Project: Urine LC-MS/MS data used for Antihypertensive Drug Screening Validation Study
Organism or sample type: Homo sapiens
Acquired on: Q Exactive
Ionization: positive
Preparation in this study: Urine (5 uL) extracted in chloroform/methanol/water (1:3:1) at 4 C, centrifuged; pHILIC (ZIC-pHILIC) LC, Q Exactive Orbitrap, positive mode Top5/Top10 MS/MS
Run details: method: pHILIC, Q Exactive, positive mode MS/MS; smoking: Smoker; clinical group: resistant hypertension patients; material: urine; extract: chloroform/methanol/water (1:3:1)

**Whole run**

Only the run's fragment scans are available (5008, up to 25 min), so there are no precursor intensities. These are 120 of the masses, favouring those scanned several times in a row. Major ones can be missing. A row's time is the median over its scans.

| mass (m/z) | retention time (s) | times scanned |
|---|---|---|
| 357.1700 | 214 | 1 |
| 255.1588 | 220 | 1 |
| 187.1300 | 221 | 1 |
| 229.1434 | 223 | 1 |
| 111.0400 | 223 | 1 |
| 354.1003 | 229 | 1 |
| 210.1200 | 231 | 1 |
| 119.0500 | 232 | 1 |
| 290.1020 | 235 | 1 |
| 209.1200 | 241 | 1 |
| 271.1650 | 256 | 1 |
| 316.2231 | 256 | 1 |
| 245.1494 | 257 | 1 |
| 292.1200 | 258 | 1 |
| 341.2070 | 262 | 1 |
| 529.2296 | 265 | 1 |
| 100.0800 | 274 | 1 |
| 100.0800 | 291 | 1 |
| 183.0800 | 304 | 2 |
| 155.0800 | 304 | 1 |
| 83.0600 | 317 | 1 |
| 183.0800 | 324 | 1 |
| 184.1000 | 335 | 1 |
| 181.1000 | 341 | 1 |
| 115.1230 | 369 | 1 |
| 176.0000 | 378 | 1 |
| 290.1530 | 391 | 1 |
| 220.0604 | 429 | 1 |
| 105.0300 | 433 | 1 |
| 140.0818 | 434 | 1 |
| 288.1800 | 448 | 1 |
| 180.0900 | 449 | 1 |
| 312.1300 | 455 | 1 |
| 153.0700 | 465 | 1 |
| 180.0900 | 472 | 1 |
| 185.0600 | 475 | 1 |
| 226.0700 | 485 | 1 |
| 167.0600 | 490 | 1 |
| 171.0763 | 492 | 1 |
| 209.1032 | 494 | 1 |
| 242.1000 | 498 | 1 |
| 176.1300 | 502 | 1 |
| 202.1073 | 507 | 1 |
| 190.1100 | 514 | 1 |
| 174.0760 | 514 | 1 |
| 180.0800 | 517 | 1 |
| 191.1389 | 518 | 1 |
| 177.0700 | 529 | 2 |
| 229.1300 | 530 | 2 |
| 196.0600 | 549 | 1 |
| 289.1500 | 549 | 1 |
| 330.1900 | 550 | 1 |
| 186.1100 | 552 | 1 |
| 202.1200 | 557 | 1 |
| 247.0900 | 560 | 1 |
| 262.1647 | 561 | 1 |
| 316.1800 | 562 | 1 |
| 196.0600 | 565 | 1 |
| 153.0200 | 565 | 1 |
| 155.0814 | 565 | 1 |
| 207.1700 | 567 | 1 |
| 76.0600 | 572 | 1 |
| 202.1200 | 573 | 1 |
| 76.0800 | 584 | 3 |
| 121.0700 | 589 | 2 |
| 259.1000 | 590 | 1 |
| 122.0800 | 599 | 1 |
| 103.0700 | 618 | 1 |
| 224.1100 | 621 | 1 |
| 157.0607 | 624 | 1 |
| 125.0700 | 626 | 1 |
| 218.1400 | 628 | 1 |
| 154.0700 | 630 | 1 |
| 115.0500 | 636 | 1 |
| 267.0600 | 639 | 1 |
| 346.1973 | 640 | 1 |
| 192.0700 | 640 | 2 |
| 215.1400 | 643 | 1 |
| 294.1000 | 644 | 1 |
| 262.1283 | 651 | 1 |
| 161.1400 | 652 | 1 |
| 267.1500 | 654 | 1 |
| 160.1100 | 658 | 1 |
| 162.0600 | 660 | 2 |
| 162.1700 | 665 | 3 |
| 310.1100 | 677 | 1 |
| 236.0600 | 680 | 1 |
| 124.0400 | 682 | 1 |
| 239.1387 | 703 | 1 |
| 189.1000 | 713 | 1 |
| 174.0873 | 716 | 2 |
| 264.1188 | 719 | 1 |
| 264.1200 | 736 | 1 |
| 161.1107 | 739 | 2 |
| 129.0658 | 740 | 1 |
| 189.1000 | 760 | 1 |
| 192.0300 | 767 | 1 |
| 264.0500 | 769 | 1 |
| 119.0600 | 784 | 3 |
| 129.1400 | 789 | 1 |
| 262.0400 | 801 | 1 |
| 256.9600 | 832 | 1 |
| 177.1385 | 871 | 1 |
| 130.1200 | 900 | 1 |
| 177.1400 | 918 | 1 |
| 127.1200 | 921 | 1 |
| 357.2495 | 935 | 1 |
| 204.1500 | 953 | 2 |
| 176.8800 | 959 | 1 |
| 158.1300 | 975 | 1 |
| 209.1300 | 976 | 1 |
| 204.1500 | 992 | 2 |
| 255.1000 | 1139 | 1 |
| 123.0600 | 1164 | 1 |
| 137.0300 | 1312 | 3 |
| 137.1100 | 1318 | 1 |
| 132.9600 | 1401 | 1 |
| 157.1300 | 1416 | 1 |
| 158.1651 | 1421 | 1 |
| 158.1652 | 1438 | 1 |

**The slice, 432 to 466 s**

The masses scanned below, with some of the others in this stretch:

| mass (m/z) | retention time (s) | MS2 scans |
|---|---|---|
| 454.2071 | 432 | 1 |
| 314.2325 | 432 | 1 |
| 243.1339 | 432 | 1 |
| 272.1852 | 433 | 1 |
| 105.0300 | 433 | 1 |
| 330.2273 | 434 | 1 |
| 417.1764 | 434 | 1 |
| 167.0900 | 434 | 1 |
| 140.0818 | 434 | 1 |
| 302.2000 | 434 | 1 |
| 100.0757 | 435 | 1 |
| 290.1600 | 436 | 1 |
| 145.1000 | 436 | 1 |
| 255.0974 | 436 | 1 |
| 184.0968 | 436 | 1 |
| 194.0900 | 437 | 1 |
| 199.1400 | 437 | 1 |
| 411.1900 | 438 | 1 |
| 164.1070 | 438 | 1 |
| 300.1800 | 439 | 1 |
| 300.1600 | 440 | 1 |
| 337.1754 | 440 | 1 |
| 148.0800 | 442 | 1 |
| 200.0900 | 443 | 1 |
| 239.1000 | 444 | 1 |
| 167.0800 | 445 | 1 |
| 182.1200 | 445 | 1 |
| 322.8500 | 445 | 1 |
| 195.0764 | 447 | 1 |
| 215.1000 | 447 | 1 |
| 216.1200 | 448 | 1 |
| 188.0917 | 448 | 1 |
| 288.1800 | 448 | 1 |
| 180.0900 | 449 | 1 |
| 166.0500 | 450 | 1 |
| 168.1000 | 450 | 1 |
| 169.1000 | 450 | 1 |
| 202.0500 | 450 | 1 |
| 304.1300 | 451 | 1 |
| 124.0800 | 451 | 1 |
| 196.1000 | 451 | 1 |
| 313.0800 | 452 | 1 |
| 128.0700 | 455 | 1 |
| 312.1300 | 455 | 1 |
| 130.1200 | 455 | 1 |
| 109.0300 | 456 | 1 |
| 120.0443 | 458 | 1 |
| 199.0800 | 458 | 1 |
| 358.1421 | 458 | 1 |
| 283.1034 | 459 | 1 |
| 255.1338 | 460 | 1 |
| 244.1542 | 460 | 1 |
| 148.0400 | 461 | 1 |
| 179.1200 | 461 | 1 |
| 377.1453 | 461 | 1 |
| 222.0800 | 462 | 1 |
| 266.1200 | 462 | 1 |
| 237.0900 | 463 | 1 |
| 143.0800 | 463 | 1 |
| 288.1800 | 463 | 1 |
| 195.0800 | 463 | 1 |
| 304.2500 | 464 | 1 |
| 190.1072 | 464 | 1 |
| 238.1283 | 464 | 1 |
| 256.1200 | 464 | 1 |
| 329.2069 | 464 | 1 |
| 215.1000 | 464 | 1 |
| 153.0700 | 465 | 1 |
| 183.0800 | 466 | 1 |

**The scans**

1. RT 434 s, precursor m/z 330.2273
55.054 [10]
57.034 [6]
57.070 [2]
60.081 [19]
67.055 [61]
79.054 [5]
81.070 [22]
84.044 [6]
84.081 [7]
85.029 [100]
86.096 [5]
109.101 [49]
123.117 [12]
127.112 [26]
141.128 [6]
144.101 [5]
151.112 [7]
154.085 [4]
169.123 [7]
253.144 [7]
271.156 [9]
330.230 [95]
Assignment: Lipid: CAR 10:1;O (C17H31NO5, [M+H]+). Only the carbons, unsaturation and extra oxygens of the chain are known.
Peak assignments: m/z 55.054 C4H7+; m/z 57.034 C3H5O+; m/z 60.081 C3H10N+; m/z 67.055 C5H7+; m/z 79.054 C6H7+; m/z 81.070 C6H9+; m/z 84.044 C4H6NO+; m/z 84.081 C5H10N+; m/z 85.029 C4H5O2+; m/z 86.096 C5H12N+; m/z 109.101 C8H13+; m/z 123.117 C9H15+; m/z 127.112 C8H15O+; m/z 141.128 C9H17O+; m/z 144.101 C7H14NO2+; m/z 151.112 C10H15O+; m/z 169.123 C10H17O2+; m/z 253.144 C14H21O4+; m/z 330.230 C17H32NO5+ precursor

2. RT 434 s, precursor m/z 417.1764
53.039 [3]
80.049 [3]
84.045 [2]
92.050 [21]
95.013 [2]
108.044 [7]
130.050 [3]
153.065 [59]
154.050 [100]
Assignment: Small ions: 108.044 C6H6NO+, 92.050 C6H6N+.

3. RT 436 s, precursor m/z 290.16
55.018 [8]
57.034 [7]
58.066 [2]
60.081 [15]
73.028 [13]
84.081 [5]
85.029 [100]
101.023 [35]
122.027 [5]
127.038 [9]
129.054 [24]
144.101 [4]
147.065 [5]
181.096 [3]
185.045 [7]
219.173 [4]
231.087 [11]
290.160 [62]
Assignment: Fragments are those of a acylcarnitine. Mass fits CAR 6:1;O2, C13H23NO6, as [M+H]+.
Peak assignments: m/z 55.018 C3H3O+; m/z 57.034 C3H5O+; m/z 60.081 C3H10N+; m/z 73.028 C3H5O2+; m/z 84.081 C5H10N+; m/z 85.029 C4H5O2+; m/z 101.023 C4H5O3+; m/z 127.038 C6H7O3+; m/z 129.054 C6H9O3+; m/z 147.065 C6H11O4+; m/z 231.087 C10H15O6+ (loss of C3H9N); m/z 290.160 C13H24NO6+ precursor

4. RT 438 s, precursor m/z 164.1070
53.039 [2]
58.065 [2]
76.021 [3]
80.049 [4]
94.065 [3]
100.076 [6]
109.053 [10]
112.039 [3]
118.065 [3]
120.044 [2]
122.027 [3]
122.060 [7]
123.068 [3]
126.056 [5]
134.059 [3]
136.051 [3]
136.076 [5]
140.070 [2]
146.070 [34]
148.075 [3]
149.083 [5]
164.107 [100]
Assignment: Small ions: 136.076 C8H10NO+, 122.060 C7H8NO+, 120.044 C7H6NO+, 118.065 C8H8N+, 94.065 C6H8N+, 80.049 C5H6N+, 58.065 C3H8N+, 53.039 C4H5+. Often a marker: 136.076 (tyrosine immonium); isomers are possible.

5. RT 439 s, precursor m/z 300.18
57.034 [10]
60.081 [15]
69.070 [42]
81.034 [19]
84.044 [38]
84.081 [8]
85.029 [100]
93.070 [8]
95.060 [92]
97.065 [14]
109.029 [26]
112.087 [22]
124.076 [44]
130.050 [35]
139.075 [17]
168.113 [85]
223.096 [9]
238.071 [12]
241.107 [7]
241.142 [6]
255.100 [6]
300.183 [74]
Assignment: Fragments are those of a acylcarnitine. Mass fits CAR 8:2;O, C15H25NO5, as [M+H]+. The places of the oxygens and of any double bond are not determined.
Peak assignments: m/z 57.034 C3H5O+; m/z 60.081 C3H10N+; m/z 69.070 C5H9+; m/z 81.034 C5H5O+; m/z 84.044 C4H6NO+; m/z 84.081 C5H10N+; m/z 85.029 C4H5O2+; m/z 93.070 C7H9+; m/z 109.029 C6H5O2+; m/z 124.076 C7H10NO+; m/z 130.050 C5H8NO3+; m/z 139.075 C8H11O2+; m/z 223.096 C12H15O4+; m/z 241.107 C12H17O5+ (loss of C3H9N); m/z 241.142 C13H21O4+ (loss of C2H5NO); m/z 300.183 C15H26NO5+ precursor

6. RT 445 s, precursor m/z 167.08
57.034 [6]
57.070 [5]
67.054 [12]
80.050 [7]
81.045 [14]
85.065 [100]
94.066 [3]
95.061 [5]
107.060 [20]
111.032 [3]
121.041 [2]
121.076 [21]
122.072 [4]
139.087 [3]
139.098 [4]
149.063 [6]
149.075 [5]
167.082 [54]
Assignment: Small ions: 107.060 C6H7N2+, 95.061 C5H7N2+, 85.065 C5H9O+, 81.045 C4H5N2+, 80.050 C5H6N+, 67.054 C5H7+, 57.034 C3H5O+.

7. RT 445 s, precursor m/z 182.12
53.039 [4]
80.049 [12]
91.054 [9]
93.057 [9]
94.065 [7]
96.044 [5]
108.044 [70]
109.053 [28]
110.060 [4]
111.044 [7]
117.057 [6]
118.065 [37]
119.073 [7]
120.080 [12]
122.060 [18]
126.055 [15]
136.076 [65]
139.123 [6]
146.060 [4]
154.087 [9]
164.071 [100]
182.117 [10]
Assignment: No annotation.

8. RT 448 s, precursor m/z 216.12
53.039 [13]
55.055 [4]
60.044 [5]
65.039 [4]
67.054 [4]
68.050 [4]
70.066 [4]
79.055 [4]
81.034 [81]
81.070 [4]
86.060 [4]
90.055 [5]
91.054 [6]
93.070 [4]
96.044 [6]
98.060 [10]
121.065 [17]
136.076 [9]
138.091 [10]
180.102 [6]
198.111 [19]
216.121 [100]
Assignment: Small ions: 90.055 C3H8NO2+, 60.044 C2H6NO+.

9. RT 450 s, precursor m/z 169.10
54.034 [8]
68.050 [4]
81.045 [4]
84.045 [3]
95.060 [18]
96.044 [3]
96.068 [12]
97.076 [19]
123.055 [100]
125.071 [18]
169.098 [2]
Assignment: Unassigned.

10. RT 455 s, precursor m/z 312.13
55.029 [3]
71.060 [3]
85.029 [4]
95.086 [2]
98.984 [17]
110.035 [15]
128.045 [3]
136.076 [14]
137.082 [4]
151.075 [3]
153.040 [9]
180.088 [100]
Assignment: Formula C12H17N5O5, ion [M+H]+. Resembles N2,N2-Dimethylguanosine (CN(C)c1nc(=O)c2ncn(C3OC(CO)C(O)C3O)c2[nH]1) but not peak for peak; possibly an isomer.
Peak assignments: m/z 55.029 C2H3N2+; m/z 71.060 C3H7N2+; m/z 110.035 C4H4N3O+; m/z 128.045 C4H6N3O2+; m/z 137.082 C6H9N4+; m/z 153.040 C5H5N4O2+; m/z 180.088 C7H10N5O+

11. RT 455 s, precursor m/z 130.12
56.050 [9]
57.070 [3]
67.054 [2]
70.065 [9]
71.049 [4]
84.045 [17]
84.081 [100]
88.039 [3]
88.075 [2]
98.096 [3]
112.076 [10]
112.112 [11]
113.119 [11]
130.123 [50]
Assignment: Small ions: 84.081 C5H10N+, 70.065 C4H8N+, 56.050 C3H6N+. Often a marker: 84.081 (lysine or pipecolate immonium); isomers are possible.

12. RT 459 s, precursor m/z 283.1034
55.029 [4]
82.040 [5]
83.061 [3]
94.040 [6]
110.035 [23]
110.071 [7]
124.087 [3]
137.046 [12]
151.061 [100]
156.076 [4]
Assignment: [M+H]+, C11H14N4O5, Cn1cnc2c(ncn2C2OC(CO)C(O)C2O)c1=O, 1-Methylinosine [level 2].
Peak assignments: m/z 55.029 C2H3N2+; m/z 82.040 C3H4N3+; m/z 94.040 C4H4N3+; m/z 110.035 C4H4N3O+

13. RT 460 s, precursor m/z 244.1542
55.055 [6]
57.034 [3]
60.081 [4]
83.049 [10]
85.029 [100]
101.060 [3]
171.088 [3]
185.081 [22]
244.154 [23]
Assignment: [M]+ of CAR 5:1, C12H22NO4; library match, given at the level the spectrum supports. Double-bond position and branching are not determined. Compound class: acylcarnitine.
Peak assignments: m/z 55.055 C4H7+; m/z 57.034 C3H5O+; m/z 60.081 C3H10N+; m/z 83.049 C5H7O+; m/z 85.029 C4H5O2+; m/z 101.060 C5H9O2+; m/z 185.081 C9H13O4+ (loss of C3H9N); m/z 244.154 C12H22NO4+ precursor

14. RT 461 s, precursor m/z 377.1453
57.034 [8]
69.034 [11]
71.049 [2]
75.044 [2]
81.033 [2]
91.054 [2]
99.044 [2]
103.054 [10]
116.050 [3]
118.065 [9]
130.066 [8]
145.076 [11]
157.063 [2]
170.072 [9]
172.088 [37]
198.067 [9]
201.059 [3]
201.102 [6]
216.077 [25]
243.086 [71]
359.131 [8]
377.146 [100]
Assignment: [M+H]+, C17H20N4O6, Cc1cc2nc3c(=O)[nH]c(=O)nc-3n(CC(O)C(O)C(O)CO)c2cc1C, Riboflavin [level 2]. Class: Pteridines and derivatives.
Peak assignments: m/z 57.034 C3H5O+; m/z 69.034 C4H5O+; m/z 71.049 C4H7O+; m/z 75.044 C3H7O2+; m/z 81.033 C5H5O+; m/z 91.054 C7H7+; m/z 99.044 C5H7O2+; m/z 103.054 C8H7+; m/z 116.050 C8H6N+; m/z 118.065 C8H8N+; m/z 130.066 C9H8N+; m/z 145.076 C9H9N2+; m/z 170.072 C10H8N3+; m/z 172.088 C10H10N3+; m/z 198.067 C11H8N3O+; m/z 216.077 C11H10N3O2+; m/z 243.086 C11H15O6+; m/z 377.146 C17H21N4O6+ precursor

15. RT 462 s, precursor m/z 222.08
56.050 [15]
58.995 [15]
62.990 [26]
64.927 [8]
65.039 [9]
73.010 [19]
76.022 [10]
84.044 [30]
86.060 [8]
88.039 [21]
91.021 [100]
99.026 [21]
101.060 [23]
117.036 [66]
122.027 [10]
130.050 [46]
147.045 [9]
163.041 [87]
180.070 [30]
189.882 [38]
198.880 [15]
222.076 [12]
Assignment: Small ions: 130.050 C5H8NO3+, 101.060 C5H9O2+, 88.039 C3H6NO2+, 86.060 C4H8NO+, 84.044 C4H6NO+, 65.039 C5H5+, 56.050 C3H6N+. Often a marker: 84.044 (glutamate or glutamine fragment); isomers are possible.

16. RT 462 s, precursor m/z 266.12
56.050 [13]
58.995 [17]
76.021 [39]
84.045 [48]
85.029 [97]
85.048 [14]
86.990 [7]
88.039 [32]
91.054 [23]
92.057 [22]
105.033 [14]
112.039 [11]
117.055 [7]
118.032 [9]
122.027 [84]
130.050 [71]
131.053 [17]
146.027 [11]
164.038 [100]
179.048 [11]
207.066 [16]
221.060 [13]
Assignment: Small ions: 105.033 C7H5O+, 91.054 C7H7+, 88.039 C3H6NO2+, 85.029 C4H5O2+, 84.045 C4H6NO+, 56.050 C3H6N+. Often a marker: 91.054 (benzyl or tropylium), 84.045 (glutamate or glutamine fragment); isomers are possible.

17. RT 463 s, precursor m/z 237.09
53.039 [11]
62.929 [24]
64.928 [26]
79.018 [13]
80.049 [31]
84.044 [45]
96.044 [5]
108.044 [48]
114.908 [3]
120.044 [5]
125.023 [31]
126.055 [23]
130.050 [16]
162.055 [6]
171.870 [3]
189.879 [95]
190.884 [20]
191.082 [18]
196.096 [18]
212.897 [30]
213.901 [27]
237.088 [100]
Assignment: Small ions: 130.050 C5H8NO3+, 84.044 C4H6NO+, 80.049 C5H6N+, 79.018 C5H3O+, 53.039 C4H5+. Often a marker: 84.044 (glutamate or glutamine fragment); isomers are possible.

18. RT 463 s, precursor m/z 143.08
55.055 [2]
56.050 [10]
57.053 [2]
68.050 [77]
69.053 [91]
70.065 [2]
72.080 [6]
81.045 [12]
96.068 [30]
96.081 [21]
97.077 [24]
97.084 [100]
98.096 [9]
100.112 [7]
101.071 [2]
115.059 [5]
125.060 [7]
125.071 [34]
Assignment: Small ions: 125.071 C6H9N2O+, 96.081 C6H10N+, 81.045 C4H5N2+, 72.080 C4H10N+, 68.050 C4H6N+, 56.050 C3H6N+.

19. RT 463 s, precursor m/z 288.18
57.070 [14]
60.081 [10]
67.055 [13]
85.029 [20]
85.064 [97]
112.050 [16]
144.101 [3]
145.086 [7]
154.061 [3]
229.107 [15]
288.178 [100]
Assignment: Small ions: 145.086 C7H13O3+, 85.064 C5H9O+, 85.029 C4H5O2+, 67.055 C5H7+, 57.070 C4H9+. Often a marker: 85.029 (the acylcarnitine marker); isomers are possible.

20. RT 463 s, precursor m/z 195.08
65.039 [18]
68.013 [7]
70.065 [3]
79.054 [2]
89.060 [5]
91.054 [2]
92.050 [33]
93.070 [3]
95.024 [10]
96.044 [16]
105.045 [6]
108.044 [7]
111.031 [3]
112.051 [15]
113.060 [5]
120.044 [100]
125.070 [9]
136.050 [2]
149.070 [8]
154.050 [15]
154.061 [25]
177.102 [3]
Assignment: Small ions: 65.039 C5H5+.

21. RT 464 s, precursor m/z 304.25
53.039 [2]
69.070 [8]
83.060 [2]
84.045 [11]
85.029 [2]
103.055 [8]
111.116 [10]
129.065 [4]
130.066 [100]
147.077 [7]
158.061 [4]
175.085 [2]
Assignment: Small ions: 111.116 C8H15+, 103.055 C8H7+, 84.045 C4H6NO+, 69.070 C5H9+.

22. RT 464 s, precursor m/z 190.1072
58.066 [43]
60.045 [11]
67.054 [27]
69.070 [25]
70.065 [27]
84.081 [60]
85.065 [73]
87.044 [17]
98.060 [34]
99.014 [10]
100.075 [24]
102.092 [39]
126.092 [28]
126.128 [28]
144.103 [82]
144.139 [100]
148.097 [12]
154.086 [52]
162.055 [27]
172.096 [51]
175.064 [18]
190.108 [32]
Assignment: Small ions: 172.096 C8H14NO3+, 148.097 C6H14NO3+, 126.092 C7H12NO+, 100.075 C5H10NO+, 98.060 C5H8NO+, 87.044 C4H7O2+, 85.065 C5H9O+, 84.081 C5H10N+, 70.065 C4H8N+, 69.070 C5H9+, 67.054 C5H7+, 60.045 C2H6NO+. Often a marker: 84.081 (lysine or pipecolate immonium), 70.065 (proline immonium); isomers are possible.

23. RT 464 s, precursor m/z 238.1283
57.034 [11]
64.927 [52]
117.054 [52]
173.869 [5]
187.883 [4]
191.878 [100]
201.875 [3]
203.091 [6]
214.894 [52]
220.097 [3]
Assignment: Small ions: 117.054 C5H9O3+, 57.034 C3H5O+.

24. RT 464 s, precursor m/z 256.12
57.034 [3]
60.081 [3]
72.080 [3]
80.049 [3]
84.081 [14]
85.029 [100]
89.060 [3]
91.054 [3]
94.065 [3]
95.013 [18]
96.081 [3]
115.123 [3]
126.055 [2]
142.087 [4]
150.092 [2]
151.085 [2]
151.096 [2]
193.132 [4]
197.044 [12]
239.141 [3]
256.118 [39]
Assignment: Small ions: 85.029 C4H5O2+, 84.081 C5H10N+. Often a marker: 85.029 (the acylcarnitine marker); isomers are possible.

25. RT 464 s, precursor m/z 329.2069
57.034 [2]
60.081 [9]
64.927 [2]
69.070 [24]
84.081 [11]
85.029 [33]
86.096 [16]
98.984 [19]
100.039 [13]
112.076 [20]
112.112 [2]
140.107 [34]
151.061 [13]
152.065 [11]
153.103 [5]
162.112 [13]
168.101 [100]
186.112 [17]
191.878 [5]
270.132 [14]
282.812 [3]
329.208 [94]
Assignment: Small ions: 153.103 C8H13N2O+, 140.107 C8H14NO+, 112.076 C6H10NO+, 100.039 C4H6NO2+, 86.096 C5H12N+, 85.029 C4H5O2+, 84.081 C5H10N+, 69.070 C5H9+, 60.081 C3H10N+. Often a marker: 86.096 (leucine or isoleucine immonium), 85.029 (the acylcarnitine marker); isomers are possible.

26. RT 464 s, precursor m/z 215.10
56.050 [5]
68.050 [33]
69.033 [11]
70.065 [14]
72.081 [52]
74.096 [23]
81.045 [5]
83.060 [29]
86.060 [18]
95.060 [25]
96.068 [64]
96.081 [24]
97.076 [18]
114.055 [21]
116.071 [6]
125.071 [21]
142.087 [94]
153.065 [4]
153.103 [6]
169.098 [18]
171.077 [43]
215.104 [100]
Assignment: Small ions: 116.071 C5H10NO2+, 86.060 C4H8NO+, 74.096 C4H12N+, 72.081 C4H10N+, 70.065 C4H8N+, 56.050 C3H6N+. Often a marker: 70.065 (proline immonium); isomers are possible.

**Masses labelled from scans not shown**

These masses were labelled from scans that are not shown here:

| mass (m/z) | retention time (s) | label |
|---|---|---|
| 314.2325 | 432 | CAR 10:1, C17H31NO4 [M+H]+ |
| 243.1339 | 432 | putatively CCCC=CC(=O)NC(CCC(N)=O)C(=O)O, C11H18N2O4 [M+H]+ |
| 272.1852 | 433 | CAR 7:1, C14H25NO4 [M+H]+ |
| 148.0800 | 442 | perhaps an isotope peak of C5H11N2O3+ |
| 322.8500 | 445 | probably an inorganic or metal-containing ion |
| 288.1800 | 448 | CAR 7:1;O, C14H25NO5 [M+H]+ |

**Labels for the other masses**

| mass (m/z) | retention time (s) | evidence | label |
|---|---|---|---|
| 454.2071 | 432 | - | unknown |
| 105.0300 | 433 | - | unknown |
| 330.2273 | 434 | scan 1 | CAR 10:1;O, C17H31NO5 [M+H]+ |
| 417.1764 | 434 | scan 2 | unknown |
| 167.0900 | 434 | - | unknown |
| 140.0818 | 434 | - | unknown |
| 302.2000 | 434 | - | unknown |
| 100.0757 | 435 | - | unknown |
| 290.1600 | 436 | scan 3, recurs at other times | CAR 6:1;O2, C13H23NO6 [M+H]+ (perhaps background, or a peak's tail) |
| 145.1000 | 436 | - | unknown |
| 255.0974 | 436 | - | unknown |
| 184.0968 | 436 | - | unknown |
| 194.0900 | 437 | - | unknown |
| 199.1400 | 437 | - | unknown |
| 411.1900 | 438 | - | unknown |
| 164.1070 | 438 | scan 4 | unknown |
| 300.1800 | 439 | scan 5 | CAR 8:2;O, C15H25NO5 [M+H]+ |
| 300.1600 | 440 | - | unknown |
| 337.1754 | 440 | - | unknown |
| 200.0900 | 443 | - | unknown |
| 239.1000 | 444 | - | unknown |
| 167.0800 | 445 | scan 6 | unknown |
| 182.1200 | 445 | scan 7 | unknown |
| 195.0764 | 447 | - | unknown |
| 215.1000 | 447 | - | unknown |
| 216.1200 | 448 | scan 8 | unknown |
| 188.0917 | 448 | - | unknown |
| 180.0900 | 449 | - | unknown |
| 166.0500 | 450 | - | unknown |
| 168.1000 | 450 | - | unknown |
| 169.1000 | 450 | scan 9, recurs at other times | unknown (perhaps background, or a peak's tail) |
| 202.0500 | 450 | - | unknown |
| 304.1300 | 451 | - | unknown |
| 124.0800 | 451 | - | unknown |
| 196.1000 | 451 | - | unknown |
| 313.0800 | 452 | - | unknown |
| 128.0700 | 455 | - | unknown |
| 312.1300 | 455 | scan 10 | tentatively N2,N2-Dimethylguanosine or an isomer, C12H17N5O5 [M+H]+ |
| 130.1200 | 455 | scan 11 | unknown |
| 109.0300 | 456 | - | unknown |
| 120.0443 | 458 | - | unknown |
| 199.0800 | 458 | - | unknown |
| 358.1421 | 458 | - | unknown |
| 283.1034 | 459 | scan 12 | putatively 1-Methylinosine, C11H14N4O5 [M+H]+ |
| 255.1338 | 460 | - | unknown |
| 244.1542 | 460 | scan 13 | putatively CAR 5:1, C12H22NO4 [M]+ |
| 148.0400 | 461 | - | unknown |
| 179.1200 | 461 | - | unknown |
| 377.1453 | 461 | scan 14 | putatively Riboflavin, C17H20N4O6 [M+H]+ |
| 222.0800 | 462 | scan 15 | unknown |
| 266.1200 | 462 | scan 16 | unknown |
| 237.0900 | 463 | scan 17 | unknown |
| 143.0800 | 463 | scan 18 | unknown |
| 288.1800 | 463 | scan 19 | unknown |
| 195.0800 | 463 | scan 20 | unknown |
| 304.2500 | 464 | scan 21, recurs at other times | unknown (perhaps background, or a peak's tail) |
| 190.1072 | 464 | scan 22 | unknown |
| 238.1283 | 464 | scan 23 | unknown |
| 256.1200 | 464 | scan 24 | unknown |
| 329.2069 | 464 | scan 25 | unknown |
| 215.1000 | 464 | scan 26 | unknown |
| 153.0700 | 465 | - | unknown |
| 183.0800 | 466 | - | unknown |